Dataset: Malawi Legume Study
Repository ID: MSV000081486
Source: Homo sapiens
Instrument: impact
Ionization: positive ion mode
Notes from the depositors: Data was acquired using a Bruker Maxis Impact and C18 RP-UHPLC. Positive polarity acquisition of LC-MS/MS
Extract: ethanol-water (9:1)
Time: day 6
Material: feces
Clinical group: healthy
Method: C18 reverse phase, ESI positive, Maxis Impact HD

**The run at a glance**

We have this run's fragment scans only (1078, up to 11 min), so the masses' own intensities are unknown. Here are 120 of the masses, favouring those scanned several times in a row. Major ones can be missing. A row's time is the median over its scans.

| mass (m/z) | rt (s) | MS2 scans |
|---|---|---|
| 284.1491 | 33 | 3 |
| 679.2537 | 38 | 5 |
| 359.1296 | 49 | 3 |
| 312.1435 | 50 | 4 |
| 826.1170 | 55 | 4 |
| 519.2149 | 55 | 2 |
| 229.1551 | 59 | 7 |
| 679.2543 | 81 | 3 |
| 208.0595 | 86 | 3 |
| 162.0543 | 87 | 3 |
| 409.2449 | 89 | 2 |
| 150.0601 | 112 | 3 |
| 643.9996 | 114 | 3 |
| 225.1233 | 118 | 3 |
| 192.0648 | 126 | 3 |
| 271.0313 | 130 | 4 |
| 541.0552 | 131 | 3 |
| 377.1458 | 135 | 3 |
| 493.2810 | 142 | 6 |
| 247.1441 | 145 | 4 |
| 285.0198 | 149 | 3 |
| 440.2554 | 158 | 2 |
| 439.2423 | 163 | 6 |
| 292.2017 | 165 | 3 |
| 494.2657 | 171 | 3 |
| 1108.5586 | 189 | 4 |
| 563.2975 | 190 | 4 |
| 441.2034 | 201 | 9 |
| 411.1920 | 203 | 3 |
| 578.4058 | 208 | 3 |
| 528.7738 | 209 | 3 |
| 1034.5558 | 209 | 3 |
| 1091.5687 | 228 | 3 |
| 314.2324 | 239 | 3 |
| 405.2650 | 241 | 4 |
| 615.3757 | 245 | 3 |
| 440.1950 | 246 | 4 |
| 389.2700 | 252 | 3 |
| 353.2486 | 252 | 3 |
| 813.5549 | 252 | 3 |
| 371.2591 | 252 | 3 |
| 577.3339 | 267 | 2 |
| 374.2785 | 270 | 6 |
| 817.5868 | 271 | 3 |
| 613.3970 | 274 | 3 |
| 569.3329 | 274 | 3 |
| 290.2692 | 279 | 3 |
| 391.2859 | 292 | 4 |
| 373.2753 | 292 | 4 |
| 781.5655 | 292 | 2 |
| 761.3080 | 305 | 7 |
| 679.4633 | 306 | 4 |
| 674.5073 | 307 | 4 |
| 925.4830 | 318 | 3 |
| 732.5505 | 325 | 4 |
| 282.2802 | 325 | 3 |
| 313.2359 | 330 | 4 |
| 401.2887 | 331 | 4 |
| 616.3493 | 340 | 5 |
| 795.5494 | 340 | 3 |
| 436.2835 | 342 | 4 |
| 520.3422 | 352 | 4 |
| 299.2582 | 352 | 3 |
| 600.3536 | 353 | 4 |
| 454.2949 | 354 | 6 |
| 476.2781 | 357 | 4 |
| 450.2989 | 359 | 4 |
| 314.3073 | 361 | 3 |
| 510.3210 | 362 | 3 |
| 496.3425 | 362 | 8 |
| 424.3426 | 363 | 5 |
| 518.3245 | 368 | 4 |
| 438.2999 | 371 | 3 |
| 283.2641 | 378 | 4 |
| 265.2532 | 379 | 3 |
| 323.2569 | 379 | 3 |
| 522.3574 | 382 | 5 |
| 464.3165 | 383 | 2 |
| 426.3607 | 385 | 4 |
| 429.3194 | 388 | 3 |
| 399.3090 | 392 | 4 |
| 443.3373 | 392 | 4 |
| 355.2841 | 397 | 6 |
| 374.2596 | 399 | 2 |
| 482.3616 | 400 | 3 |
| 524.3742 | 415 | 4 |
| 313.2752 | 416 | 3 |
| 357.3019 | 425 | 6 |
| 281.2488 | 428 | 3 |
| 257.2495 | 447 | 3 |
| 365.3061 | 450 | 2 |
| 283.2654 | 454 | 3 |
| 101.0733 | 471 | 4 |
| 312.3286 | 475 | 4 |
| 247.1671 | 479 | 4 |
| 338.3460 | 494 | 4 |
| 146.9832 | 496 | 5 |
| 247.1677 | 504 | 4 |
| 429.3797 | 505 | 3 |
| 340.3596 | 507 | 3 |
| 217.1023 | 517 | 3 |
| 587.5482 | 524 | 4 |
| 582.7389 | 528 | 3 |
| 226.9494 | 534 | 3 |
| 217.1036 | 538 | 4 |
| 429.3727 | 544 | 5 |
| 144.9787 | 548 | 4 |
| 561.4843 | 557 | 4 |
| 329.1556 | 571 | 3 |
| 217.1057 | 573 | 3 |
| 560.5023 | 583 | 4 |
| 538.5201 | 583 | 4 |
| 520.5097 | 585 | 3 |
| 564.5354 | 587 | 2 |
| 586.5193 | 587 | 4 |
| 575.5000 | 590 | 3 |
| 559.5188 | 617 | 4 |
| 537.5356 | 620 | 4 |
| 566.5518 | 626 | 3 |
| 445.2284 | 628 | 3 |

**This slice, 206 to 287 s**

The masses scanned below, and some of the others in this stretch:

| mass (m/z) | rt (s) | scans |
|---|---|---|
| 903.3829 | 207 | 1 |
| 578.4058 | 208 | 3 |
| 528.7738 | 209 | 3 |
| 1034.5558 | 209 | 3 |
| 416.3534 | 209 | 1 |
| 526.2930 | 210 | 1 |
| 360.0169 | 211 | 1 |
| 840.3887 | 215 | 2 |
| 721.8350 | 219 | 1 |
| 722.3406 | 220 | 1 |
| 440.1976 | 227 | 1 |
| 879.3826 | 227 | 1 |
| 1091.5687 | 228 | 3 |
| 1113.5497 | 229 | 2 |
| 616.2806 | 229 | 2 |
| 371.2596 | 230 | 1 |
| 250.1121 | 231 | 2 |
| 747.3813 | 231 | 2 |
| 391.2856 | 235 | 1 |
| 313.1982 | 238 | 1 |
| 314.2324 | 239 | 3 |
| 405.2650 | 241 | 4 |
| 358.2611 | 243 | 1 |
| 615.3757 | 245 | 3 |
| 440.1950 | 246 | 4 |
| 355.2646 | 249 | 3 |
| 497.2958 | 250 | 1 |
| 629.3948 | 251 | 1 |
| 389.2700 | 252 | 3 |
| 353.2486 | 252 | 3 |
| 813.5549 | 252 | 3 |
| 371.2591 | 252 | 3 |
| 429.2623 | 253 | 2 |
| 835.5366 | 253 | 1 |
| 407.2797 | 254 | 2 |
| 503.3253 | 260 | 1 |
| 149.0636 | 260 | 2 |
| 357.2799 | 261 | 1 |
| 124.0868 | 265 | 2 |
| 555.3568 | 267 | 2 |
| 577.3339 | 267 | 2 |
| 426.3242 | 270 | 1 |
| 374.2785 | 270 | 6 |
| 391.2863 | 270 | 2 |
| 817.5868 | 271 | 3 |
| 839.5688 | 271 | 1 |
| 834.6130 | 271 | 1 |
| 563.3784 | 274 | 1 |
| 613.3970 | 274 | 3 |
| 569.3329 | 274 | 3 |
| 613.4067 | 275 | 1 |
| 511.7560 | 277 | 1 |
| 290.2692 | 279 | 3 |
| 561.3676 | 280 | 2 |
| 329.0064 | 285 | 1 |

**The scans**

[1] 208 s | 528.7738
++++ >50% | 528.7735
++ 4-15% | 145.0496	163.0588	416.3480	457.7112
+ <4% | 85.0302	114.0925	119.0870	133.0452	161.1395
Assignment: By mass alone: 161.1395 C6H17N4O+, 119.0870 C9H11+, 114.0925 C6H12NO+.

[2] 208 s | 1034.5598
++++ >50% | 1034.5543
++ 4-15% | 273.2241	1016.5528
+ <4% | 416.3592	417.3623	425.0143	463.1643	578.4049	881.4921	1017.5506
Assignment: Composition C50H84NO21+; not identified further. Class: Steroids and steroid derivatives.
Assigned peaks: 1034.5543 precursor; 1017.5506 C50H83NO20+•; 578.4049 C33H56NO7+; 417.3623 C27H47NO2+•

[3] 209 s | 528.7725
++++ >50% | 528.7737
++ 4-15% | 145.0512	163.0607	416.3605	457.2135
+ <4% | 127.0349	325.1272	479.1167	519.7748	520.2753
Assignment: Unassigned.

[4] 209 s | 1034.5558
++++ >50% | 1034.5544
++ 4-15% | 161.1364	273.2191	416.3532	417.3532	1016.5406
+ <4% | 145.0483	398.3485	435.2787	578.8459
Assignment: Tentatively Tomatine, CC1CCC2(NC1)OC1CC3C4CCC5CC(OC6OC(CO)C(OC7OC(CO)C(O)C(OC8OCC(O)C(O)C8O)C7OC7OC(CO)C(O)C(O)C7O)C(O)C6O)CCC5(C)C4CCC3(C)C1C2C or a related isomer (C50H83NO21, [M+H]+).

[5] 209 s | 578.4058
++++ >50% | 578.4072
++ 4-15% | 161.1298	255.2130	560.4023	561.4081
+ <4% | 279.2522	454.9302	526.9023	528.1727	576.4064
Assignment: Tentative composition C33H56NO7+. This scan alone may not settle the call.

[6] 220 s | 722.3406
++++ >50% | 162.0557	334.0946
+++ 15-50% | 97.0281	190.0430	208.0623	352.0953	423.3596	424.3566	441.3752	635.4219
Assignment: Tentative formulas, best first: C36H52NO14+ 0.17.

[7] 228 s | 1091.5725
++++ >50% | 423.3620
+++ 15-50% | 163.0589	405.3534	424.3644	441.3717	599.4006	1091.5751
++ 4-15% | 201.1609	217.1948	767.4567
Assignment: Likely CC1(C)CC2C3=CCC4C5(C)CCC(OC6OC(C(=O)O)C(O)C(O)C6OC6OC(CO)C(O)C(O)C6OC6OC(CO)C(O)C(O)C6O)C(C)(CO)C5CCC4(C)C3(C)CCC2(C)CC1OC1OCC(O)C(O)C1O or a close isomer (C53H86O23, [M+H]+).
Assigned peaks: 1091.5751 precursor; 767.4567 C41H67O13+; 441.3717 C30H49O2+; 423.3620 C30H47O+; 405.3534 C30H45+; 217.1948 C16H25+
Possible structures for C53H86O23 [M+H]+ (probability): CC1(C)CC2C3=CCC4C5(C)CCC(OC6OC(C(=O)O)C(O)C(O)C6OC6OC(CO)C(O)C(O)C6OC6OC(CO)C(O)C(O)C6O)C(C)(CO)C5CCC4(C)C3(C)CCC2(C)CC1OC1OCC(O)C(O)C1O: 0.16; CC1(C)CCC2(CO)C(O)CC3(C)C(=CCC4C5(C)CCC(OC6OC(C(=O)O)C(O)C(OC7OCC(O)C(O)C7OC7OC(CO)C(O)C(O)C7O)C6OC6OC(CO)C(O)C(O)C6O)C(C)(C)C5CCC43C)C2C1: 0.05; CC1(C)CC(OC2OCC(O)C(O)C2OC2OC(CO)C(O)C(O)C2O)C2(C)CCC3(C)C(=CCC4C5(C)CCC(OC6OC(C(=O)O)C(O)C(O)C6OC6OC(CO)C(O)C(O)C6O)C(C)(CO)C5CCC43C)C2C1 (in silico): 0.03; not listed: 0.76

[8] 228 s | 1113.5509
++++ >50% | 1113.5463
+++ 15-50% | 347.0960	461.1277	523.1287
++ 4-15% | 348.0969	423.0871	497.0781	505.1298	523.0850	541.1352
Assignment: Comes out with scan 7, and together they fit one molecule, C53H86O23, as [M+H]+ there and [M+Na]+ here. The ion is then C53H86NaO23+.

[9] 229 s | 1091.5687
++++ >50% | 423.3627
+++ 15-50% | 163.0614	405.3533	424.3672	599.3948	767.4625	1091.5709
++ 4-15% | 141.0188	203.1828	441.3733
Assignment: Ion C53H87O23+, likely [M+H]+ of C53H86O23; structure open.
Assigned peaks: 1091.5709 precursor; 441.3733 C30H49O2+; 423.3627 C30H47O+; 405.3533 C30H45+; 163.0614 C6H11O5+; 141.0188 C6H5O4+
Possible structures for C53H86O23 [M+H]+ (probability): CC1(C)CC(OC2OCC(O)C(O)C2O)C2(C)CCC3(C)C(=CCC4C5(C)CCC(OC6OC(C(=O)O)C(O)C(O)C6OC6OC(CO)C(O)C(O)C6OC6OC(CO)C(O)C(O)C6O)C(C)(CO)C5CCC43C)C2C1 (in silico): 0.09; CC1(C)CC2C3=CCC4C5(C)CCC(OC6OC(C(=O)O)C(O)C(O)C6OC6OC(CO)C(O)C(O)C6OC6OC(CO)C(O)C(O)C6O)C(C)(CO)C5CCC4(C)C3(C)CCC2(C)CC1OC1OCC(O)C(O)C1O: 0.08; not listed: 0.83

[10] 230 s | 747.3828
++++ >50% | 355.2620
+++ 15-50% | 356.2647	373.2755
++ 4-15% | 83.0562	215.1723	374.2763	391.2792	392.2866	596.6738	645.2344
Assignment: Composition C36H59O16+; not identified further. Class: Steroids and steroid derivatives. This scan alone may not settle the call.
Assigned peaks: 373.2755 C24H37O3+; 355.2620 C24H35O2+

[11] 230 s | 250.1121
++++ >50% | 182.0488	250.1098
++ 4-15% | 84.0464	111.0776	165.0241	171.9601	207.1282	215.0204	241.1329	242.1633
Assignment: Tentative formulas, best first: C10H20NO4S+ 0.17. Neutral losses: C5H8 to 182.0488.

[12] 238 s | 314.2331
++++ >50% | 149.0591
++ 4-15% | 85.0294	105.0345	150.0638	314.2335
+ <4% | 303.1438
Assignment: Composition C17H32NO4+; not identified further. This scan alone may not settle the call.
Assigned peaks: 314.2335 precursor; 149.0591 C9H9O2+; 105.0345 C7H5O+; 85.0294 C4H5O2+

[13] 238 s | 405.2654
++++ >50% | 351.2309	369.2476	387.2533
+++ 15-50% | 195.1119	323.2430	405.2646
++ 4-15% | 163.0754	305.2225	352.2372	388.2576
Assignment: Ion C24H37O5+, likely [M+H]+ of C24H36O5; structure open. Class: Steroids and steroid derivatives.
Assigned peaks: 405.2646 precursor; 387.2533 C24H35O4+ loss of H2O; 351.2309 C24H31O2+ loss of 3 H2O; 163.0754 C10H11O2+

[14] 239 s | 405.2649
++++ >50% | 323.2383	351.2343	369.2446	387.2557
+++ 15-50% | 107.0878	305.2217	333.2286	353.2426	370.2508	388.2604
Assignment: Composition C24H37O5+; not identified further. Class: Steroids and steroid derivatives.
Assigned peaks: 387.2557 C24H35O4+ loss of H2O; 369.2446 C24H33O3+ loss of 2 H2O; 351.2343 C24H31O2+ loss of 3 H2O; 323.2383 C23H31O+

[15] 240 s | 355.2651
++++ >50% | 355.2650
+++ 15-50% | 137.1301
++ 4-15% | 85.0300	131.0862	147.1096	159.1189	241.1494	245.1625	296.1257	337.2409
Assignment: Tentative composition C24H35O2+.

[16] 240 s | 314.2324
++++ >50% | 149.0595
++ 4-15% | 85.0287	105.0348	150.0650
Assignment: Composition C17H32NO4+; not identified further. This scan alone may not settle the call.
Assigned peaks: 149.0595 C9H9O2+; 105.0348 C7H5O+; 85.0287 C4H5O2+

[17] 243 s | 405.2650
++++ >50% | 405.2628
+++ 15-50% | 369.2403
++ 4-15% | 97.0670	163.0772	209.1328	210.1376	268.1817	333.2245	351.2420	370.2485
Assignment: Composition C24H37O5+; not identified further.

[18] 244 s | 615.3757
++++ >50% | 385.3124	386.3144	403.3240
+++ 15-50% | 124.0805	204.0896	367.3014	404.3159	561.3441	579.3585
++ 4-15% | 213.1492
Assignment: Ion C32H55O11+, likely [M+H]+ of C32H54O11; structure open. Class: Steroids and steroid derivatives.
Assigned peaks: 579.3585 C32H51O9+ loss of 2 H2O; 561.3441 C32H49O8+ loss of 3 H2O; 403.3240 C26H43O3+; 385.3124 C26H41O2+; 213.1492 C12H21O3+

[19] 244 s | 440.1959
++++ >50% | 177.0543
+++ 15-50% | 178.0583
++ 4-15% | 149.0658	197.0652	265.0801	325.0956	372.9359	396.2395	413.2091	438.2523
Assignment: Tentative composition C21H30NO9+. This scan alone may not settle the call.
Assigned peaks: 325.0956 C18H15NO5+•; 197.0652 C6H13O7+; 177.0543 C10H9O3+

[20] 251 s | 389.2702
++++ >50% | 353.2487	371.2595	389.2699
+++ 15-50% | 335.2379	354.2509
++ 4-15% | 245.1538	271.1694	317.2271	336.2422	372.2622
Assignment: Composition C24H37O4+; not identified further. Class: Steroids and steroid derivatives.
Assigned peaks: 389.2699 precursor; 371.2595 C24H35O3+ loss of H2O; 353.2487 C24H33O2+ loss of 2 H2O; 335.2379 C24H31O+ loss of 3 H2O; 317.2271 C24H29+; 271.1694 C18H23O2+; 245.1538 C16H21O2+

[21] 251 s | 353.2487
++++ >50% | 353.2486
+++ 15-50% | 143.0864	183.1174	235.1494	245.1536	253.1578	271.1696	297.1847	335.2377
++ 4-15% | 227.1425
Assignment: Composition C24H33O2+; not identified further. Class: Steroids and steroid derivatives. Possibly formed in the source.
Assigned peaks: 353.2486 precursor; 335.2377 C24H31O+ loss of H2O; 297.1847 C20H25O2+ loss of C4H8; 271.1696 C18H23O2+ loss of C6H10; 253.1578 C18H21O+; 245.1536 C16H21O2+; 235.1494 C18H19+; 227.1425 C16H19O+; 183.1174 C14H15+; 143.0864 C11H11+

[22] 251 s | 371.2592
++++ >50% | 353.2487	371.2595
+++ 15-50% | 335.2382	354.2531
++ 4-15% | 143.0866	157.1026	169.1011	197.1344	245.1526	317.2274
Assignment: Composition C24H35O3+; not identified further. Class: Steroids and steroid derivatives.
Assigned peaks: 371.2595 precursor; 353.2487 C24H33O2+ loss of H2O; 335.2382 C24H31O+ loss of 2 H2O; 317.2274 C24H29+ loss of 3 H2O; 245.1526 C16H21O2+; 197.1344 C15H17+; 169.1011 C13H13+; 157.1026 C12H13+; 143.0866 C11H11+

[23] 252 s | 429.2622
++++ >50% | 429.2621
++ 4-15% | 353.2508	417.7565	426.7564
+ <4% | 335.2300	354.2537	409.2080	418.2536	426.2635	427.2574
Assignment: Tentative composition C24H38NaO5+. This scan alone may not settle the call.

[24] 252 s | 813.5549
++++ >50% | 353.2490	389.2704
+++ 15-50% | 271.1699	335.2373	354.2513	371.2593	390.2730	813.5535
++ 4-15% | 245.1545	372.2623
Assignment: Composition C48H77O10+; not identified further. Class: Steroids and steroid derivatives.
Assigned peaks: 813.5535 precursor; 389.2704 C24H37O4+; 371.2593 C24H35O3+; 353.2490 C24H33O2+; 335.2373 C24H31O+; 271.1699 C18H23O2+; 245.1545 C16H21O2+

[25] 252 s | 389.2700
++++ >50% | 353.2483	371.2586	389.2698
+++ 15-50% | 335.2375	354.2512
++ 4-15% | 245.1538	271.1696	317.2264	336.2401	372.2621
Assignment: Composition C24H37O4+; not identified further. Class: Steroids and steroid derivatives.
Assigned peaks: 389.2698 precursor; 371.2586 C24H35O3+ loss of H2O; 353.2483 C24H33O2+ loss of 2 H2O; 335.2375 C24H31O+ loss of 3 H2O; 317.2264 C24H29+; 271.1696 C18H23O2+; 245.1538 C16H21O2+

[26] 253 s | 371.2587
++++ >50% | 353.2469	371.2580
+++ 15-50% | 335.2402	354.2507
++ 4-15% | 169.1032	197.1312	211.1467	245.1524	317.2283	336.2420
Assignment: Likely 7-Ketodeoxycholic acid, CC(CCC(=O)O)C1CCC2C3C(=O)CC4CC(O)CCC4(C)C3CC(O)C12C or a close isomer (C24H38O5, [M+H-2H2O]+). Class: Steroids and steroid derivatives.
Assigned peaks: 371.2580 precursor; 353.2469 C24H33O2+ loss of H2O; 335.2402 C24H31O+ loss of 2 H2O; 317.2283 C24H29+ loss of 3 H2O; 245.1524 C16H21O2+
Possible structures (probability): 7-Ketodeoxycholic acid, CC(CCC(=O)O)C1CCC2C3C(=O)CC4CC(O)CCC4(C)C3CC(O)C12C as [M+H-2H2O]+: 0.44; 3-Oxo-5beta-chola-7,11-dien-24-oic Acid, CC(CCC(=O)O)C1CCC2C3=CCC4CC(=O)CCC4(C)C3C=CC21C as [M+H]+: 0.07; CC(CCC(=O)O)C1CCC2C3C(=O)CC4CC(O)CCC4(C)C3C(O)CC12C as [M+H-2H2O]+: 0.05; not listed: 0.44

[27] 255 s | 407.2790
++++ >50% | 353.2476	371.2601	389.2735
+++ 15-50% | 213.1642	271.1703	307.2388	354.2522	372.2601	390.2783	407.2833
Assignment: Comes out with scan 26, and the two masses fit one molecule, C24H38O5, as [M+H-2H2O]+ there and [M+H]+ here. The ion is then C24H39O5+.

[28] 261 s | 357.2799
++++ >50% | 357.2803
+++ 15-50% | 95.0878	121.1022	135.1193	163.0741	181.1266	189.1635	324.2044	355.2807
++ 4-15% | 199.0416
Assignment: Tentative composition C24H37O2+.

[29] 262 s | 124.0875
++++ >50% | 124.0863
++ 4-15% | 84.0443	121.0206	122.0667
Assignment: Ion C6H10N3+, likely [M+H]+ of C6H9N3; structure open.

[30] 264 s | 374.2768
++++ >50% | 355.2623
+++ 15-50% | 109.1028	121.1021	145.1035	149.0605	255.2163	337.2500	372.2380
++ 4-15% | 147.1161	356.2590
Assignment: By mass alone: 121.1021 C9H13+.

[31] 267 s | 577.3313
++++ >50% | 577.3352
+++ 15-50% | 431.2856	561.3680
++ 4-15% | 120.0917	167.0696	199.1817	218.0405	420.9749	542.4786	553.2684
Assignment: Unknown.

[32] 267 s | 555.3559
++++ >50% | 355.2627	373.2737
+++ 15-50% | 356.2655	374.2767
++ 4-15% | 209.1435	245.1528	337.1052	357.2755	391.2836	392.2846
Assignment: Ion C30H51O9+, likely [M+H]+ of C30H50O9; structure open. Much of the strong signal is not assigned to this ion.

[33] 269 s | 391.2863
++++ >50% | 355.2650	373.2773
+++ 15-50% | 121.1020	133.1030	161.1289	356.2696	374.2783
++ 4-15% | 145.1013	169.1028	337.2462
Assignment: Composition C24H39O4+; not identified further. Class: Steroids and steroid derivatives.
Assigned peaks: 373.2773 C24H37O3+ loss of H2O; 355.2650 C24H35O2+ loss of 2 H2O; 169.1028 C13H13+; 145.1013 C11H13+; 121.1020 C9H13+
Possible structures (probability): 3beta-Hydroxy-11-oxo-5beta-cholan-24-oic Acid, CC(CCC(=O)O)C1CCC2C3CCC4CC(O)CCC4(C)C3C(=O)CC12C as [M+H]+: 0.06; cholic acid, CC(CCC(=O)O)C1CCC2C3C(O)CC4CC(O)CCC4(C)C3CC(O)C12C as [M+H-H2O]+: 0.04; 3a,7k-chenodeoxy-cholic-acid, CC(CCC(=O)O)C1CCC2C3C(=O)CC4CC(O)CCC4(C)C3CCC12C as [M+H]+: 0.04; not listed: 0.86

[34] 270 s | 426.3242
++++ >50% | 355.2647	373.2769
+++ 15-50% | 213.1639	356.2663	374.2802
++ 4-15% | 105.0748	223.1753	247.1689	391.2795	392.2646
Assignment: Tentatively cholic acid, CC(CCC(=O)O)C1CCC2C3C(O)CC4CC(O)CCC4(C)C3CC(O)C12C or a related isomer (C24H40O5, [M+NH4]+). Class: Steroids and steroid derivatives. This scan alone may not settle the call.
Assigned peaks: 373.2769 C24H37O3+ loss of 2 H2O + NH3; 355.2647 C24H35O2+; 213.1639 C16H21+
Possible structures for C24H40O5 [M+NH4]+ (probability): cholic acid, CC(CCC(=O)O)C1CCC2C3C(O)CC4CC(O)CCC4(C)C3CC(O)C12C: 0.09; 1,3,12-Trihydroxycholan-24-oic acid, CC(CCC(=O)O)C1CCC2C3CCC4CC(O)CC(O)C4(C)C3CC(O)C12C: 0.05; 1beta,3alpha,7alpha-Trihydroxy-5beta-cholan-24-oic Acid, CC(CCC(=O)O)C1CCC2C3C(O)CC4CC(O)CC(O)C4(C)C3CCC12C: 0.05; avicholic acid, CC(CCC(=O)O)C1C(O)CC2C3C(O)CC4CC(O)CCC4(C)C3CCC21C: 0.04; not listed: 0.77

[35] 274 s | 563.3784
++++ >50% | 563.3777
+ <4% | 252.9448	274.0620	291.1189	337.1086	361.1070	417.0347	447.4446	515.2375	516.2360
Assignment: Tentative composition C27H56NaO10+. Another ion of the same compound would help confirm this.

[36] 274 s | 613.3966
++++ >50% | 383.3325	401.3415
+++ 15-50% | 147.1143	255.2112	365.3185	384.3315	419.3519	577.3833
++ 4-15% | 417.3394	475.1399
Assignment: Tentative composition C33H57O10+. Class: Steroids and steroid derivatives.
Assigned peaks: 419.3519 C27H47O3+; 417.3394 C27H45O3+; 401.3415 C27H45O2+; 383.3325 C27H43O+; 255.2112 C19H27+
Possible structures for C33H56O10 [M+H]+ (probability): cholestane-3,7,12,25-tetrol-3-glucuronide, CC(CCCC(C)(C)O)C1CCC2C3C(O)CC4CC(OC5OC(C(=O)O)C(O)C(O)C5O)CCC4(C)C3CC(O)C12C: 0.21; not listed: 0.79

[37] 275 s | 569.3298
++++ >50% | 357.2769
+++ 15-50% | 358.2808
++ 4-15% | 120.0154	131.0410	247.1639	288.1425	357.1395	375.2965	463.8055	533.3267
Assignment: Tentative composition C30H49O10+. This scan alone may not settle the call.

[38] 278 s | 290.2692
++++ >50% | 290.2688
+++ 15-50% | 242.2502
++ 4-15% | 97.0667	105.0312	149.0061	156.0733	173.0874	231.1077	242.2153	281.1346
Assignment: Tentative composition C16H36NO3+. This scan alone may not settle the call.

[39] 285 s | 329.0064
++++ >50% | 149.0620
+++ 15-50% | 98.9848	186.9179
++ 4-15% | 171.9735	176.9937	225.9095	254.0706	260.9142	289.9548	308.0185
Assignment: Tentative composition C10H14KN2O4S2+. This scan alone may not settle the call.

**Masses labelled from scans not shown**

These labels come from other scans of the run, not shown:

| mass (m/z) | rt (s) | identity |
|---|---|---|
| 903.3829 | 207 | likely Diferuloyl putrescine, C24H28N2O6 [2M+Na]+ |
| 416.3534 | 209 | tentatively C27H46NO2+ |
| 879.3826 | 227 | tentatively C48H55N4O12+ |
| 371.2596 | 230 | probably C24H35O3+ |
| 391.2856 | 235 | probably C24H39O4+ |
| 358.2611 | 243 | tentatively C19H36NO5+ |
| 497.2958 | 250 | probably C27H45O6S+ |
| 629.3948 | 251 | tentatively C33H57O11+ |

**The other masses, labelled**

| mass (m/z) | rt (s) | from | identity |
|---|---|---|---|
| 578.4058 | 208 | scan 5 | tentatively C33H56NO7+ |
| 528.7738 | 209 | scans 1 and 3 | unknown |
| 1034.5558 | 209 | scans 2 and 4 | tentatively Tomatine or an isomer, C50H83NO21 [M+H]+ |
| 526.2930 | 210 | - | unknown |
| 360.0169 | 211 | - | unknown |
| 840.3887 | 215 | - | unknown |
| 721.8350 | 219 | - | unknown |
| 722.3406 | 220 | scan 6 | unknown |
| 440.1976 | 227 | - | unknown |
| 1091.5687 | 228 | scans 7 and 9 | likely CC1(C)CC2C3=CCC4C5(C)CCC(OC6OC(C(=O)O)C(O)C(O)C6OC6OC(CO)C(O)C(O)C6OC6OC(CO)C(O)C(O)C6O)C(C)(CO)C5CCC4(C)C3(C)CCC2(C)CC1OC1OCC(O)C(O)C1O or an isomer, C53H86O23 [M+H]+ |
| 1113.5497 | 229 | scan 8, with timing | probably [M+Na]+ of the molecule that gives 1091.5687 (C53H86O23) |
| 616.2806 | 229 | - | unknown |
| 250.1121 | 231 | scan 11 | unknown |
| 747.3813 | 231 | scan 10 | probably C36H59O16+ |
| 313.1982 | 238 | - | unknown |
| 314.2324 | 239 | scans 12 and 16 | probably C17H32NO4+ |
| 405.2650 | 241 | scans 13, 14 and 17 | probably C24H36O5 [M+H]+ |
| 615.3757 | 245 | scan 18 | probably C32H54O11 [M+H]+ |
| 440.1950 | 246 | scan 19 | tentatively C21H30NO9+ |
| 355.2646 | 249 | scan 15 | tentatively C24H35O2+ |
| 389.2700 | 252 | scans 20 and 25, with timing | probably [M+H-H2O]+ of the molecule that gives 371.2591 (likely 7-Ketodeoxycholic acid or an isomer) |
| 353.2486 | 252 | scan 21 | C24H33O2+ |
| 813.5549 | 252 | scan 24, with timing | probably [2M+H]+ of the molecule that gives 371.2591 (likely 7-Ketodeoxycholic acid or an isomer) |
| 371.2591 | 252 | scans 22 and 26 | likely 7-Ketodeoxycholic acid or an isomer, C24H38O5 [M+H-2H2O]+ |
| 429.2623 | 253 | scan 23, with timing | probably [M+Na]+ of the molecule that gives 371.2591 (likely 7-Ketodeoxycholic acid or an isomer) |
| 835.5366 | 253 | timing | probably [2M+Na]+ of the molecule that gives 371.2591 (likely 7-Ketodeoxycholic acid or an isomer) |
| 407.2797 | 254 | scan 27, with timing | probably [M+H]+ of the molecule that gives 371.2591 (likely 7-Ketodeoxycholic acid or an isomer) |
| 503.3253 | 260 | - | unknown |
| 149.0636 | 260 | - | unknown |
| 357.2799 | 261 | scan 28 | tentatively C24H37O2+ |
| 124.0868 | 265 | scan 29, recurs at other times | probably C6H9N3 [M+H]+ (perhaps background, or a peak's tail) |
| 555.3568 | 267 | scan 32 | probably C30H50O9 [M+H]+ (the spectrum may be mixed) |
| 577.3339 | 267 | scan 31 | unknown |
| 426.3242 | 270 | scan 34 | tentatively cholic acid or an isomer, C24H40O5 [M+NH4]+ |
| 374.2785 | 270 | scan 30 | unknown |
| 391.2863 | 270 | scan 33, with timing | probably [M+H-H2O]+ of the molecule that gives 426.3242 (tentatively cholic acid or an isomer) |
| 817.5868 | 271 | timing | probably [2M+H]+ of the molecule that gives 426.3242 (tentatively cholic acid or an isomer) |
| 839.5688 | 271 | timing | probably [2M+Na]+ of the molecule that gives 426.3242 (tentatively cholic acid or an isomer) |
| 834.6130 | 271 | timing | probably [2M+NH4]+ of the molecule that gives 426.3242 (tentatively cholic acid or an isomer) |
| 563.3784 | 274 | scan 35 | tentatively C27H56NaO10+ |
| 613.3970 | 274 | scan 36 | tentatively C33H57O10+ |
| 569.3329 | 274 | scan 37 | tentatively C30H49O10+ |
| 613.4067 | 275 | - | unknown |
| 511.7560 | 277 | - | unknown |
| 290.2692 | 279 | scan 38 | tentatively C16H36NO3+ |
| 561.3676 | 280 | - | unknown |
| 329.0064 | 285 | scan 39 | tentatively C10H14KN2O4S2+ |

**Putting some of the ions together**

- At 228 s, 2 masses probably come from one molecule, likely CC1(C)CC2C3=CCC4C5(C)CCC(OC6OC(C(=O)O)C(O)C(O)C6OC6OC(CO)C(O)C(O)C6OC6OC(CO)C(O)C(O)C6O)C(C)(CO)C5CCC4(C)C3(C)CCC2(C)CC1OC1OCC(O)C(O)C1O or an isomer (C53H86O23): 1091.5687 [M+H]+ and 1113.5497 [M+Na]+.
- At 252 s, 6 masses probably come from one molecule, likely 7-Ketodeoxycholic acid or an isomer (C24H38O5): 371.2591 [M+H-2H2O]+, 407.2797 [M+H]+, 429.2623 [M+Na]+, 389.2700 [M+H-H2O]+, 813.5549 [2M+H]+ and 835.5366 [2M+Na]+.
- At 270 s, 5 masses probably come from one molecule, tentatively cholic acid or an isomer (C24H40O5): 426.3242 [M+NH4]+, 391.2863 [M+H-H2O]+, 817.5868 [2M+H]+, 839.5688 [2M+Na]+ and 834.6130 [2M+NH4]+.